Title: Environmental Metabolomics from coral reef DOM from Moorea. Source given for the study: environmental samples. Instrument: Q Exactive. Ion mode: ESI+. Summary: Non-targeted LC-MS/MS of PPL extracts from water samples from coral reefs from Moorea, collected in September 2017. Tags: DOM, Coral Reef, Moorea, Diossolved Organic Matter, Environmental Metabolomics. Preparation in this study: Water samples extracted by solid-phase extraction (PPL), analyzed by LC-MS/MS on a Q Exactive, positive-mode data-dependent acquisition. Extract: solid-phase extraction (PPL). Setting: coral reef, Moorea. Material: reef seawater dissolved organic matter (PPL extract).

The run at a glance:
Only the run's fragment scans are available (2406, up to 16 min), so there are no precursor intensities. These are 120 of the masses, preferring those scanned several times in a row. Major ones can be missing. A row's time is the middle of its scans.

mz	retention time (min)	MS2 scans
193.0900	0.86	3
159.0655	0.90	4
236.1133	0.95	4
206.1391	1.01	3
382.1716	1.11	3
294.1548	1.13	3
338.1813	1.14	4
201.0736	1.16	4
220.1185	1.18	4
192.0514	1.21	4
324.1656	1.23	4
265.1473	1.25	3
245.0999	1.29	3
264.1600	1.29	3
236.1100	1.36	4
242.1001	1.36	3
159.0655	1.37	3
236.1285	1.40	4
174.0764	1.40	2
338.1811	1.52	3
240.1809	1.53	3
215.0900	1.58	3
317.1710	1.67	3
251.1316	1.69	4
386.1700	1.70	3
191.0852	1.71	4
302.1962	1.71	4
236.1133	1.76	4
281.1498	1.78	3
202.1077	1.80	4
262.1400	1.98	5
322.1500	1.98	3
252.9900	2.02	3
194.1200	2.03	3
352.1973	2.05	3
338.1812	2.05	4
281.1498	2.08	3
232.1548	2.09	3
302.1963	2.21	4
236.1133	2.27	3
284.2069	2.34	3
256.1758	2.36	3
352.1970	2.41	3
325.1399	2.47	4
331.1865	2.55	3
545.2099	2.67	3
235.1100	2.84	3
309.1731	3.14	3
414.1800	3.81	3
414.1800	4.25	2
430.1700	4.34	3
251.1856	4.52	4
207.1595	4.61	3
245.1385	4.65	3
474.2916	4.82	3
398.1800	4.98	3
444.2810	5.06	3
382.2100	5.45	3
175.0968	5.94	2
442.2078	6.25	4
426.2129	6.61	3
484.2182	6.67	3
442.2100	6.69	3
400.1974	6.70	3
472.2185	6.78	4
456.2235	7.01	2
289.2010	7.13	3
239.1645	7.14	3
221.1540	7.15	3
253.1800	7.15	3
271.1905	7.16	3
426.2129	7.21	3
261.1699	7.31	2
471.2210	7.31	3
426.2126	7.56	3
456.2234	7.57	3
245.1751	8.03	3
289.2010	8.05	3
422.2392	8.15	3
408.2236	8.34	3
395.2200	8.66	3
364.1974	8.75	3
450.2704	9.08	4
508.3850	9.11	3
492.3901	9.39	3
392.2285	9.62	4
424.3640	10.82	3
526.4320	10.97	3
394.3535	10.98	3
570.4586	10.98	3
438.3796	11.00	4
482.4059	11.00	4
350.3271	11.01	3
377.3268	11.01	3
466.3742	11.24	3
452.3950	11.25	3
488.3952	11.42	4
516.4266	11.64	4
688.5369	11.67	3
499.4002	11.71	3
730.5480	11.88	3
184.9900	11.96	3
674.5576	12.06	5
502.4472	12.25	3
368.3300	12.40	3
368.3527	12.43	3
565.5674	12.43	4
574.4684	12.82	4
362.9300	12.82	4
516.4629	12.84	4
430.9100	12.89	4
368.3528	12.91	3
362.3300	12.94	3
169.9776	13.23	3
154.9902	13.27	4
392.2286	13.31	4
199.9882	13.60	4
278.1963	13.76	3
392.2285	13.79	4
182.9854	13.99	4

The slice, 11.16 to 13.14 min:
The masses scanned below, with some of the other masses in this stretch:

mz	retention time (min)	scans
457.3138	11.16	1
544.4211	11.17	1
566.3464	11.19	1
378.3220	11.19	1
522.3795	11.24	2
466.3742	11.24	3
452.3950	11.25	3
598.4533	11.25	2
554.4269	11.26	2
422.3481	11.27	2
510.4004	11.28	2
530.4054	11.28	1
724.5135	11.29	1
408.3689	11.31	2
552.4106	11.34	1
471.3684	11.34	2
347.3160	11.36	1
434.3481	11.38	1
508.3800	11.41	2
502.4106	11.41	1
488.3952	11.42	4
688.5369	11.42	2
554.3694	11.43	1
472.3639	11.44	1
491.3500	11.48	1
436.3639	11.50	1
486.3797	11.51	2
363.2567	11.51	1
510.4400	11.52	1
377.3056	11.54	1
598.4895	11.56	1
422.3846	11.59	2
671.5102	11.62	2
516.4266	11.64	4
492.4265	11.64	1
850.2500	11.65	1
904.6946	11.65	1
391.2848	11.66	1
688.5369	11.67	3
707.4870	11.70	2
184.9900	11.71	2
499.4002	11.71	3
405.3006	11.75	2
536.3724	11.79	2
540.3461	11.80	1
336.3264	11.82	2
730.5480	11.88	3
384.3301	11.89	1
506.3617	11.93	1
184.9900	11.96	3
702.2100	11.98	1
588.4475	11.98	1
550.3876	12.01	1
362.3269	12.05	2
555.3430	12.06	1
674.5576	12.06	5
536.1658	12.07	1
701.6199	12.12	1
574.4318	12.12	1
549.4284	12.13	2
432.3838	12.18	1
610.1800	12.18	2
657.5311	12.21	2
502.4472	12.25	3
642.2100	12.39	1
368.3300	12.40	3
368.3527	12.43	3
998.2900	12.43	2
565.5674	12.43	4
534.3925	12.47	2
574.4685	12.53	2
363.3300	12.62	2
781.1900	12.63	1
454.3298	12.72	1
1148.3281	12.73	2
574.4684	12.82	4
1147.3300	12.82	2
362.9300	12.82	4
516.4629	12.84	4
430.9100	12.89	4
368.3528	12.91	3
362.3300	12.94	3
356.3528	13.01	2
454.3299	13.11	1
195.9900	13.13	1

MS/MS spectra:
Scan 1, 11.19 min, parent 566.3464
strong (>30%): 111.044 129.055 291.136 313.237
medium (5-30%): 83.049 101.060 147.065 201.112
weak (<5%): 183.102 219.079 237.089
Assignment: Formula candidates: C27H53NO9P+ 0.74; C32H49NNaO6+ 0.13. If right, neutral C27H52NO9P, [M+H]+. Under C27H53NO9P+: assigned ions: 313.237 C18H33O4+, 291.136 C13H24O5P+, 237.089 C9H18O5P+, 201.112 C10H17O4+, 147.065 C6H11O4+, 129.055 C6H9O3+, 111.044 C6H7O2+, 101.060 C5H9O2+, 83.049 C5H7O+.

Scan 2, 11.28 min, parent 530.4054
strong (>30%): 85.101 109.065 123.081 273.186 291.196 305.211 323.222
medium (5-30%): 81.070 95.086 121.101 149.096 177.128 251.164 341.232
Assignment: Best ion formula, uncertain: C29H56NO7+. Confidence 0.56.
Peak assignments: m/z 81.070 C6H9+ | m/z 85.101 C6H13+ | m/z 95.086 C7H11+ | m/z 109.065 C7H9O+ | m/z 121.101 C9H13+ | m/z 123.081 C8H11O+ | m/z 149.096 C10H13O+ | m/z 177.128 C12H17O+ | m/z 251.164 C15H23O3+ | m/z 273.186 C18H25O2+ | m/z 291.196 C18H27O3+ | m/z 341.232 C19H33O5+

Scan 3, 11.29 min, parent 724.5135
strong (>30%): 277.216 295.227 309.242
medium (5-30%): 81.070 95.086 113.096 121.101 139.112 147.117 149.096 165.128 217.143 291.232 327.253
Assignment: Best ion formula, uncertain: C37H75NO10P+. Confidence 0.51.
Peak assignments: m/z 81.070 C6H9+ | m/z 95.086 C7H11+ | m/z 113.096 C7H13O+ | m/z 121.101 C9H13+ | m/z 139.112 C9H15O+ | m/z 147.117 C11H15+ | m/z 149.096 C10H13O+ | m/z 165.128 C11H17O+ | m/z 217.143 C11H21O4+ | m/z 277.216 C18H29O2+ | m/z 291.232 C19H31O2+ | m/z 295.227 C18H31O3+ | m/z 309.242 C19H33O3+ | m/z 327.253 C19H35O4+

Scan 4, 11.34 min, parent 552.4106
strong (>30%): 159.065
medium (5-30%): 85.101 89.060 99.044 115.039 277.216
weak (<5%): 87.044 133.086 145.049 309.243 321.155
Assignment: C28H58NO9+; most likely C28H54O9 as [M+NH4]+. No structure assigned. Confidence 0.89. Class: Carboxylic acids and derivatives.
Chance of each structure for C28H54O9 [M+NH4]+: CCCCCCCCCCCCCOCCOCCOCCOCCOCCOC(=O)CCC(=O)OC (in silico) 14% | CCCCCCCCCCCCCOCCOCCOCCOCCOCCOC(=O)CCCC(=O)O (in silico) 3% | not listed 83%
Peak assignments: m/z 85.101 C6H13+ | m/z 89.060 C4H9O2+ | m/z 99.044 C5H7O2+ | m/z 115.039 C5H7O3+ | m/z 159.065 C7H11O4+ | m/z 277.216 C18H29O2+

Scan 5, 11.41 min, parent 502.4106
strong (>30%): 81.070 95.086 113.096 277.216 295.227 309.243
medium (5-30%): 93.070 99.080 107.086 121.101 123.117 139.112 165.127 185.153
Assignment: Low-mass fragments fit 165.127 C11H17O+, 139.112 C9H15O+, 123.117 C9H15+, 121.101 C9H13+, 113.096 C7H13O+, 107.086 C8H11+, 99.080 C6H11O+, 95.086 C7H11+, 93.070 C7H9+, 81.070 C6H9+. Formula candidates: C28H56NO6+ 0.33.

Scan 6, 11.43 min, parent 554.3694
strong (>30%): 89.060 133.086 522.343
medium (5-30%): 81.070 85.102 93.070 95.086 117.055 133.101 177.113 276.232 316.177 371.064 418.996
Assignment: C30H52NO8+; most likely C30H51NO8 as [M+H]+. No structure assigned. Confidence 0.83. Class: Peptidomimetics. A better scan would help confirm this.
Peak assignments: m/z 81.070 C6H9+ | m/z 85.102 C6H13+ | m/z 93.070 C7H9+ | m/z 95.086 C7H11+ | m/z 117.055 C5H9O3+ | m/z 133.101 C10H13+ | m/z 276.232 C18H30NO+ | m/z 316.177 C15H26NO6+ | m/z 522.343 C29H48NO7+

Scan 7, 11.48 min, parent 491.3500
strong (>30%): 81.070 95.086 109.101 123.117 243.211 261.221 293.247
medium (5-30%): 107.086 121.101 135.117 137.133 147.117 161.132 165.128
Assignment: Formula candidates: C26H52O6P+ 0.63; C28H47N2O5+ 0.15. If right, neutral C26H51O6P, [M+H]+. Under C26H52O6P+: assigned product ions: 293.247 C19H33O2+, 261.221 C18H29O+, 243.211 C18H27+, 165.128 C11H17O+, 161.132 C12H17+, 147.117 C11H15+, 137.133 C10H17+, 135.117 C10H15+, 123.117 C9H15+, 121.101 C9H13+, 109.101 C8H13+, 107.086 C8H11+, 95.086 C7H11+, 81.070 C6H9+.

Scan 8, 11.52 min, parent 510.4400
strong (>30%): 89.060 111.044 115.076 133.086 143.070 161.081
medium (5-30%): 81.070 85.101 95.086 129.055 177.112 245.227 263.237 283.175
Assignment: [M+NH4]+ of C27H56O7; a weak lead is CCCCCCCCCCCCCCCOCCOCCOCCOCCOCCOCCO or something close to it. Confidence 0.51.
Chance of each structure for C27H56O7 [M+NH4]+: CCCCCCCCCCCCCCCOCCOCCOCCOCCOCCOCCO 27% | not listed 73%
Peak assignments: m/z 81.070 C6H9+ | m/z 85.101 C6H13+ | m/z 95.086 C7H11+ | m/z 111.044 C6H7O2+ | m/z 115.076 C6H11O2+ | m/z 129.055 C6H9O3+ | m/z 143.070 C7H11O3+ | m/z 161.081 C7H13O4+ | m/z 245.227 C18H29+ | m/z 263.237 C18H31O+ | m/z 283.175 C12H27O7+

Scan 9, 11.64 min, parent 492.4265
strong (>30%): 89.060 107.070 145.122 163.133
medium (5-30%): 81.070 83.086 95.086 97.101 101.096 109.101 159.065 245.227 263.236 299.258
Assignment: [M+NH4]+ of C27H54O6; a weak lead is 2-[2-[2-(2-decoxyethoxy)ethoxy]ethoxy]ethyl nonanoate, CCCCCCCCCCOCCOCCOCCOCCOC(=O)CCCCCCCC or something close to it. Confidence 0.50.
Peak assignments: m/z 81.070 C6H9+ | m/z 83.086 C6H11+ | m/z 95.086 C7H11+ | m/z 97.101 C7H13+ | m/z 101.096 C6H13O+ | m/z 107.070 C4H11O3+ | m/z 109.101 C8H13+ | m/z 145.122 C8H17O2+ | m/z 159.065 C7H11O4+ | m/z 163.133 C8H19O3+ | m/z 245.227 C18H29+ | m/z 263.236 C18H31O+

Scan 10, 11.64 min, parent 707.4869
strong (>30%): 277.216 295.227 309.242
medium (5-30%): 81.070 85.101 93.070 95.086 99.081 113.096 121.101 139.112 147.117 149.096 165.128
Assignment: Formula candidates: C37H72O10P+ 0.75; C44H67O7+ 0.10. If right, neutral C37H71O10P, [M+H]+. Under C37H72O10P+: assigned ions: 309.242 C19H33O3+, 295.227 C18H31O3+, 277.216 C18H29O2+, 165.128 C11H17O+, 149.096 C10H13O+, 147.117 C11H15+, 139.112 C9H15O+, 121.101 C9H13+, 113.096 C7H13O+, 99.081 C6H11O+, 95.086 C7H11+, 93.070 C7H9+, 85.101 C6H13+, 81.070 C6H9+.

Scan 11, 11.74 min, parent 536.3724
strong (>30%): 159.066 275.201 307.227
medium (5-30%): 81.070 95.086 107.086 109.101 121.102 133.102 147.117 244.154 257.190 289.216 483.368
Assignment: Formula candidates: C27H55NO7P+ 0.71. If right, neutral C27H54NO7P, [M+H]+. Under C27H55NO7P+: assigned ions: 289.216 C19H29O2+, 275.201 C18H27O2+, 257.190 C18H25O+, 244.154 C12H22NO4+, 159.066 C7H11O4+, 147.117 C11H15+, 133.102 C10H13+, 121.102 C9H13+, 109.101 C8H13+, 107.086 C8H11+, 95.086 C7H11+, 81.070 C6H9+.

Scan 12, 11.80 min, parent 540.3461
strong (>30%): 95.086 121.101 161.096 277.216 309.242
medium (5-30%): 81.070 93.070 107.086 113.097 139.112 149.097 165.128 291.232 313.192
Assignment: Formula candidates: C29H51NO6P+ 0.50. Under C29H51NO6P+: assigned product ions: 313.192 C17H30O3P+, 309.242 C19H33O3+, 291.232 C19H31O2+, 277.216 C18H29O2+, 165.128 C11H17O+, 161.096 C11H13O+, 149.097 C10H13O+, 139.112 C9H15O+, 121.101 C9H13+, 113.097 C7H13O+, 107.086 C8H11+, 95.086 C7H11+, 93.070 C7H9+, 81.070 C6H9+.

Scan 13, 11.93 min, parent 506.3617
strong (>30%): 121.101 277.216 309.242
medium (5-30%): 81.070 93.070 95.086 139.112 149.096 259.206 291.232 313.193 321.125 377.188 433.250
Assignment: Low-mass fragments fit 149.096 C10H13O+, 139.112 C9H15O+, 121.101 C9H13+, 95.086 C7H11+, 93.070 C7H9+, 81.070 C6H9+. Formula candidates: C26H53NO6P+ 0.47.

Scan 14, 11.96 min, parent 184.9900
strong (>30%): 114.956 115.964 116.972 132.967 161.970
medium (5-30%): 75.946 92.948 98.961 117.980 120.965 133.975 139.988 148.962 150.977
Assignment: Reads as inorganic or metal-containing ion. Confidence 0.80.

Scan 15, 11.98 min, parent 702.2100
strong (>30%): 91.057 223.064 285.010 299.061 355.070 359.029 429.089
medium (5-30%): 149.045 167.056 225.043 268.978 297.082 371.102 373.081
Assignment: Reads as siloxane background ion. Confidence 0.95.

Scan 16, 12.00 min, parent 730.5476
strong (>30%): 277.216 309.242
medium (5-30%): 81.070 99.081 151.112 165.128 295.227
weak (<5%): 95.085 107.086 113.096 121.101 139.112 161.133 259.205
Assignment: Formula candidates: C40H76NO10+ 0.84. Under C40H76NO10+: peaks explained: 309.242 C19H33O3+, 295.227 C18H31O3+, 277.216 C18H29O2+, 259.205 C18H27O+, 165.128 C11H17O+, 151.112 C10H15O+, 121.101 C9H13+, 113.096 C7H13O+, 107.086 C8H11+, 99.081 C6H11O+, 95.085 C7H11+, 81.070 C6H9+.

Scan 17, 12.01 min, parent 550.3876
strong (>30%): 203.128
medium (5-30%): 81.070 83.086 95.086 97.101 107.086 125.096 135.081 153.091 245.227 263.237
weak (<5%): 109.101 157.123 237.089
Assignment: Formula candidates: C28H57NO7P+ 0.81. If right, neutral C28H56NO7P, [M+H]+. Under C28H57NO7P+: assigned ions: 263.237 C18H31O+, 245.227 C18H29+, 237.089 C9H18O5P+, 203.128 C10H19O4+, 157.123 C9H17O2+, 153.091 C9H13O2+, 135.081 C9H11O+, 125.096 C8H13O+, 109.101 C8H13+, 107.086 C8H11+, 97.101 C7H13+, 95.086 C7H11+, 83.086 C6H11+, 81.070 C6H9+.

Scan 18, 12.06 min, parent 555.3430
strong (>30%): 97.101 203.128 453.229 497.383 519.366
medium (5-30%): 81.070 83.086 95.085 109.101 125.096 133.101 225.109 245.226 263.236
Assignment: Losses from the precursor: HCl to 519.366. Low-mass fragments fit 133.101 C10H13+, 125.096 C8H13O+, 109.101 C8H13+, 97.101 C7H13+, 95.085 C7H11+, 83.086 C6H11+, 81.070 C6H9+.

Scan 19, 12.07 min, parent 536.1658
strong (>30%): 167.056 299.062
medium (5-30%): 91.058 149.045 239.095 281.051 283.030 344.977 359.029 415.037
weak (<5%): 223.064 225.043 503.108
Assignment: Reads as siloxane background ion. Confidence 0.95.

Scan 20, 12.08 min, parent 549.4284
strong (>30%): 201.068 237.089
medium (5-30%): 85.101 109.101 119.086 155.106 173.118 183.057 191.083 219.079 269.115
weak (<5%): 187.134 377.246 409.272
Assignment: Formula candidates: C30H62O6P+ 0.77; C35H58NaO3+ 0.21. If right, neutral C30H61O6P, [M+H]+. Under C30H62O6P+: fragments: 269.115 C10H22O6P+, 237.089 C9H18O5P+, 219.079 C9H16O4P+, 201.068 C9H14O3P+, 191.083 C8H16O3P+, 187.134 C10H19O3+, 173.118 C9H17O3+, 155.106 C9H15O2+, 119.086 C9H11+, 109.101 C8H13+, 85.101 C6H13+.

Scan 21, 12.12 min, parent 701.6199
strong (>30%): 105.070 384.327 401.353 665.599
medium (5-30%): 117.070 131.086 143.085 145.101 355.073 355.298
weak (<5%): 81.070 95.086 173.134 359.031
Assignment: [M+H]+ of C44H80N2O4; a weak lead is CCCCCCC(O)CCCCCCCCCCC(=O)NCc1cccc(CNC(=O)CCCCCCCCCCC(O)CCCCCC)c1 or something close to it. Confidence 0.53. Class: Fatty Acyls.
Peak assignments: m/z 105.070 C8H9+ | m/z 117.070 C9H9+ | m/z 131.086 C10H11+ | m/z 143.085 C11H11+ | m/z 145.101 C11H13+ | m/z 384.327 C26H42NO+ | m/z 401.353 C26H45N2O+ | m/z 665.599 C44H77N2O2+

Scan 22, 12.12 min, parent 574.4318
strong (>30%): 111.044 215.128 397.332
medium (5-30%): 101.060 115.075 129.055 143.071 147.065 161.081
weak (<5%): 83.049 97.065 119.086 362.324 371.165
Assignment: Best ion formula, uncertain: C31H60NO8+. The call may need more than this one scan. Confidence 0.65.
Peak assignments: m/z 101.060 C5H9O2+ | m/z 111.044 C6H7O2+ | m/z 115.075 C6H11O2+ | m/z 129.055 C6H9O3+ | m/z 143.071 C7H11O3+ | m/z 147.065 C6H11O4+ | m/z 161.081 C7H13O4+ | m/z 215.128 C11H19O4+ | m/z 397.332 C24H45O4+

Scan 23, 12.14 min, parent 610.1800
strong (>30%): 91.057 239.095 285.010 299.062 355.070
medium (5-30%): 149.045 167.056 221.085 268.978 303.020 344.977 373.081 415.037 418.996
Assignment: Reads as siloxane background ion. Confidence 0.95.

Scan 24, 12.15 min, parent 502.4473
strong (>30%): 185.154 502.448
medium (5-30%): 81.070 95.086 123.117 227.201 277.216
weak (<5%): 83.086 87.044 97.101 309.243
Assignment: Formula candidates: C29H60NO5+ 0.87. Under C29H60NO5+: assigned product ions: 227.201 C14H27O2+, 185.154 C11H21O2+, 123.117 C9H15+, 97.101 C7H13+, 95.086 C7H11+, 81.070 C6H9+.

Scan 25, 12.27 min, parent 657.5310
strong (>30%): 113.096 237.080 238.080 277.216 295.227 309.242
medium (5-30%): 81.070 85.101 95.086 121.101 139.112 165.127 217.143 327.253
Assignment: Best ion formula, uncertain: C38H73O8+. Confidence 0.57.
Peak assignments: m/z 81.070 C6H9+ | m/z 85.101 C6H13+ | m/z 95.086 C7H11+ | m/z 113.096 C7H13O+ | m/z 121.101 C9H13+ | m/z 139.112 C9H15O+ | m/z 165.127 C11H17O+ | m/z 217.143 C11H21O4+ | m/z 277.216 C18H29O2+ | m/z 295.227 C18H31O3+ | m/z 309.242 C19H33O3+ | m/z 327.253 C19H35O4+

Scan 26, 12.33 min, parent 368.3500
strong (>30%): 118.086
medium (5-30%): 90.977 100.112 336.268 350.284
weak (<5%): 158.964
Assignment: Low-mass fragments fit 118.086 C5H12NO2+, 100.112 C6H14N+.

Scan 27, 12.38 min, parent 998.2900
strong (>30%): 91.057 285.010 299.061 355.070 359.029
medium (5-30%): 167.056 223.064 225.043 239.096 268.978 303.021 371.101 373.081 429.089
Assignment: Reads as siloxane background ion. Confidence 0.95.

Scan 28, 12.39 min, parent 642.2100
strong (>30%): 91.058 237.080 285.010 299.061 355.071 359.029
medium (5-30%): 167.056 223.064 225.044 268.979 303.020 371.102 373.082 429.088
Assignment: Reads as siloxane background ion. Confidence 0.95.

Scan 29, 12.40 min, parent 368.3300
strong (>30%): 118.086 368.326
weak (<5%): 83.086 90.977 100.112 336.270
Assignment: Low-mass fragments fit 118.086 C5H12NO2+, 100.112 C6H14N+.

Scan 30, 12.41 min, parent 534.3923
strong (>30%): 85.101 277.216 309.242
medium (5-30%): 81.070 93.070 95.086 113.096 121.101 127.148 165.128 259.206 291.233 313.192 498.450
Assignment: Formula candidates: C28H57NO6P+ 0.73; C30H52N3O5+ 0.25. Under C28H57NO6P+: assigned product ions: 309.242 C19H33O3+, 291.233 C19H31O2+, 277.216 C18H29O2+, 259.206 C18H27O+, 165.128 C11H17O+, 127.148 C9H19+, 121.101 C9H13+, 113.096 C7H13O+, 95.086 C7H11+, 93.070 C7H9+, 85.101 C6H13+, 81.070 C6H9+.

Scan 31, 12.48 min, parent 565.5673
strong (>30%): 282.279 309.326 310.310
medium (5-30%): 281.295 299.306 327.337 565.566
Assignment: Likely N-[2-(hexadecanoylamino)ethyl]octadecanamide, CCCCCCCCCCCCCCCCCC(=O)NCCNC(=O)CCCCCCCCCCCCCCC or a close isomer (C36H72N2O2, [M+H]+). Confidence 0.73. Class: Fatty Acyls.
Peak assignments: m/z 281.295 C18H37N2+ | m/z 282.279 C18H36NO+ | m/z 299.306 C18H39N2O+ | m/z 309.326 C20H41N2+ | m/z 310.310 C20H40NO+ | m/z 327.337 C20H43N2O+ | m/z 565.566 C36H73N2O2+ precursor

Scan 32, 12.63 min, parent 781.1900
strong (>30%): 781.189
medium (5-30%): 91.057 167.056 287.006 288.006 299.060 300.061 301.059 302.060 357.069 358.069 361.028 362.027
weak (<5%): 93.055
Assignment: Low-mass fragments fit 93.055 C3H9O3+.

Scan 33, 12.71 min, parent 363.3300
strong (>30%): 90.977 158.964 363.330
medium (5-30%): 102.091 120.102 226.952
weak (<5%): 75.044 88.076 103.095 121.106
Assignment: Low-mass fragments fit 120.102 C5H14NO2+, 102.091 C5H12NO+.

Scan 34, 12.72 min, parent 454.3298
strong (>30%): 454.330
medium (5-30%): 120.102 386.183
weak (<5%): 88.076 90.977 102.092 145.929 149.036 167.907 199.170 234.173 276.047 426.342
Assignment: Low-mass fragments fit 120.102 C5H14NO2+, 102.092 C5H12NO+, 88.076 C4H10NO+.

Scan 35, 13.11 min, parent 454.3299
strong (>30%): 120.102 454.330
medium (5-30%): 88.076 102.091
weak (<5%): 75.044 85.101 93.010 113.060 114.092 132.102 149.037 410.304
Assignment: Formula candidates: C22H49NO6P+ 0.84. Under C22H49NO6P+: fragment formulas: 410.304 C20H45NO5P+, 149.037 C5H10O3P+, 132.102 C6H14NO2+, 120.102 C5H14NO2+, 114.092 C6H12NO+, 113.060 C6H9O2+, 102.091 C5H12NO+, 88.076 C4H10NO+, 85.101 C6H13+, 75.044 C3H7O2+.

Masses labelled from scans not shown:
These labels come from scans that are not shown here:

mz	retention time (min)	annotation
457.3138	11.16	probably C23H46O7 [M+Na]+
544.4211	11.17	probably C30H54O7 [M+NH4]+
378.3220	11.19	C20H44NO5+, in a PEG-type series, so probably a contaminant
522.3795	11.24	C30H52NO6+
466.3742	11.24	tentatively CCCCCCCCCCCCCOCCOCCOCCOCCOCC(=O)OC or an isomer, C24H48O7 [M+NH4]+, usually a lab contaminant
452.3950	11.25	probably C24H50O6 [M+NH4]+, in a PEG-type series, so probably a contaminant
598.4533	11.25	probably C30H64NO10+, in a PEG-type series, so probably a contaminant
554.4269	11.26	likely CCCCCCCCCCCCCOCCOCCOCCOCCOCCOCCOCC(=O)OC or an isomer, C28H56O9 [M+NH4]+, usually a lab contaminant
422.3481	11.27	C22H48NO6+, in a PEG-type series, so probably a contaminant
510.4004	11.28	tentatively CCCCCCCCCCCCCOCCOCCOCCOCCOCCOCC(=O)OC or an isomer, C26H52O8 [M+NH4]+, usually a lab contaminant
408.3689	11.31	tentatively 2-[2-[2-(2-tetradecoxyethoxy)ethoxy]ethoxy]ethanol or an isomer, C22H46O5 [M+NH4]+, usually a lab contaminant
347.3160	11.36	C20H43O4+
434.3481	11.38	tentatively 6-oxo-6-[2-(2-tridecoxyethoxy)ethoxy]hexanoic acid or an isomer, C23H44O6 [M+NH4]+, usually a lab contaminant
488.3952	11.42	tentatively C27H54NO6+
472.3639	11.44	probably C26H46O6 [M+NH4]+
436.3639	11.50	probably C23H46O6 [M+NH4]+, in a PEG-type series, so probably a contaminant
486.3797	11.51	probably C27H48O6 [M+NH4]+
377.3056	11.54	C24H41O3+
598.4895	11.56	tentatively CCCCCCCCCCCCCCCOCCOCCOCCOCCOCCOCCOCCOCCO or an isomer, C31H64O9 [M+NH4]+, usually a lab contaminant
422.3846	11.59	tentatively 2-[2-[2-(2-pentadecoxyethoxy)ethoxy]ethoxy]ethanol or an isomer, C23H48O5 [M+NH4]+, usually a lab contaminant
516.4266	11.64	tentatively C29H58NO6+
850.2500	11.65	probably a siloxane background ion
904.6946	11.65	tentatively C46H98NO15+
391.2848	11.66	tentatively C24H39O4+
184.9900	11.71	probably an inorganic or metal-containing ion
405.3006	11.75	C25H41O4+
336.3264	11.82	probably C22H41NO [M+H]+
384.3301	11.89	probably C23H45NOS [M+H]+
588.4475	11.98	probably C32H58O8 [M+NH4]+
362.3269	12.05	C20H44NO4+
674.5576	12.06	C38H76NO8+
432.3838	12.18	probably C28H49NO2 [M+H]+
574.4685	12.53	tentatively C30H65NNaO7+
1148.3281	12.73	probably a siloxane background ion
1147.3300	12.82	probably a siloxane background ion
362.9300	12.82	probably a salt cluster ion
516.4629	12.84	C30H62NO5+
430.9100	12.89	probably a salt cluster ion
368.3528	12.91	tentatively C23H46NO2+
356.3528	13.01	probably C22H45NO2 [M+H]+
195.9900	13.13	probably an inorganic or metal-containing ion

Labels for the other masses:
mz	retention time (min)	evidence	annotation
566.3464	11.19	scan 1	no label
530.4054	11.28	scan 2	tentatively C29H56NO7+
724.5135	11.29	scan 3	tentatively C37H75NO10P+
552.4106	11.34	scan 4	probably C28H54O9 [M+NH4]+
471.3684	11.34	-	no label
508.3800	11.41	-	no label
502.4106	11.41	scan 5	no label
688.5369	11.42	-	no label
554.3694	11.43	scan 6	probably C30H51NO8 [M+H]+
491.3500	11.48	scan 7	no label
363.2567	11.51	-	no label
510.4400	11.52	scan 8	tentatively CCCCCCCCCCCCCCCOCCOCCOCCOCCOCCOCCO or an isomer, C27H56O7 [M+NH4]+, usually a lab contaminant
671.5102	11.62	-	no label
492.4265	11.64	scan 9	tentatively 2-[2-[2-(2-decoxyethoxy)ethoxy]ethoxy]ethyl nonanoate or an isomer, C27H54O6 [M+NH4]+, usually a lab contaminant
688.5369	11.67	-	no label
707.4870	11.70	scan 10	no label
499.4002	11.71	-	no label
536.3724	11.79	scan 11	no label
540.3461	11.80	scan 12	no label
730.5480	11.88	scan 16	no label
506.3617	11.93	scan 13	no label
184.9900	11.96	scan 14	probably an inorganic or metal-containing ion
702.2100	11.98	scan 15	probably a siloxane background ion
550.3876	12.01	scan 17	no label
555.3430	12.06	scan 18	no label
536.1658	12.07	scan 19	probably a siloxane background ion
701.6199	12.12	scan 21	tentatively CCCCCCC(O)CCCCCCCCCCC(=O)NCc1cccc(CNC(=O)CCCCCCCCCCC(O)CCCCCC)c1 or an isomer, C44H80N2O4 [M+H]+, usually a lab contaminant
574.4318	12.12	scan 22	tentatively C31H60NO8+
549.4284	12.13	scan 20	no label
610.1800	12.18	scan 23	probably a siloxane background ion
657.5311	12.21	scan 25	tentatively C38H73O8+
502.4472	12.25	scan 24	no label
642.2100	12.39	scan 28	probably a siloxane background ion
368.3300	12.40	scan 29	no label
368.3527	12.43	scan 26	no label
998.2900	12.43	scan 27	probably a siloxane background ion
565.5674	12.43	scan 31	likely N-[2-(hexadecanoylamino)ethyl]octadecanamide or an isomer, C36H72N2O2 [M+H]+, usually a lab contaminant
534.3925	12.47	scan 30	no label
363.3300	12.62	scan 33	no label
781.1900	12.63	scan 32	no label
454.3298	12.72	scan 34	no label
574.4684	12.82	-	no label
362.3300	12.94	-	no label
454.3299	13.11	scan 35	no label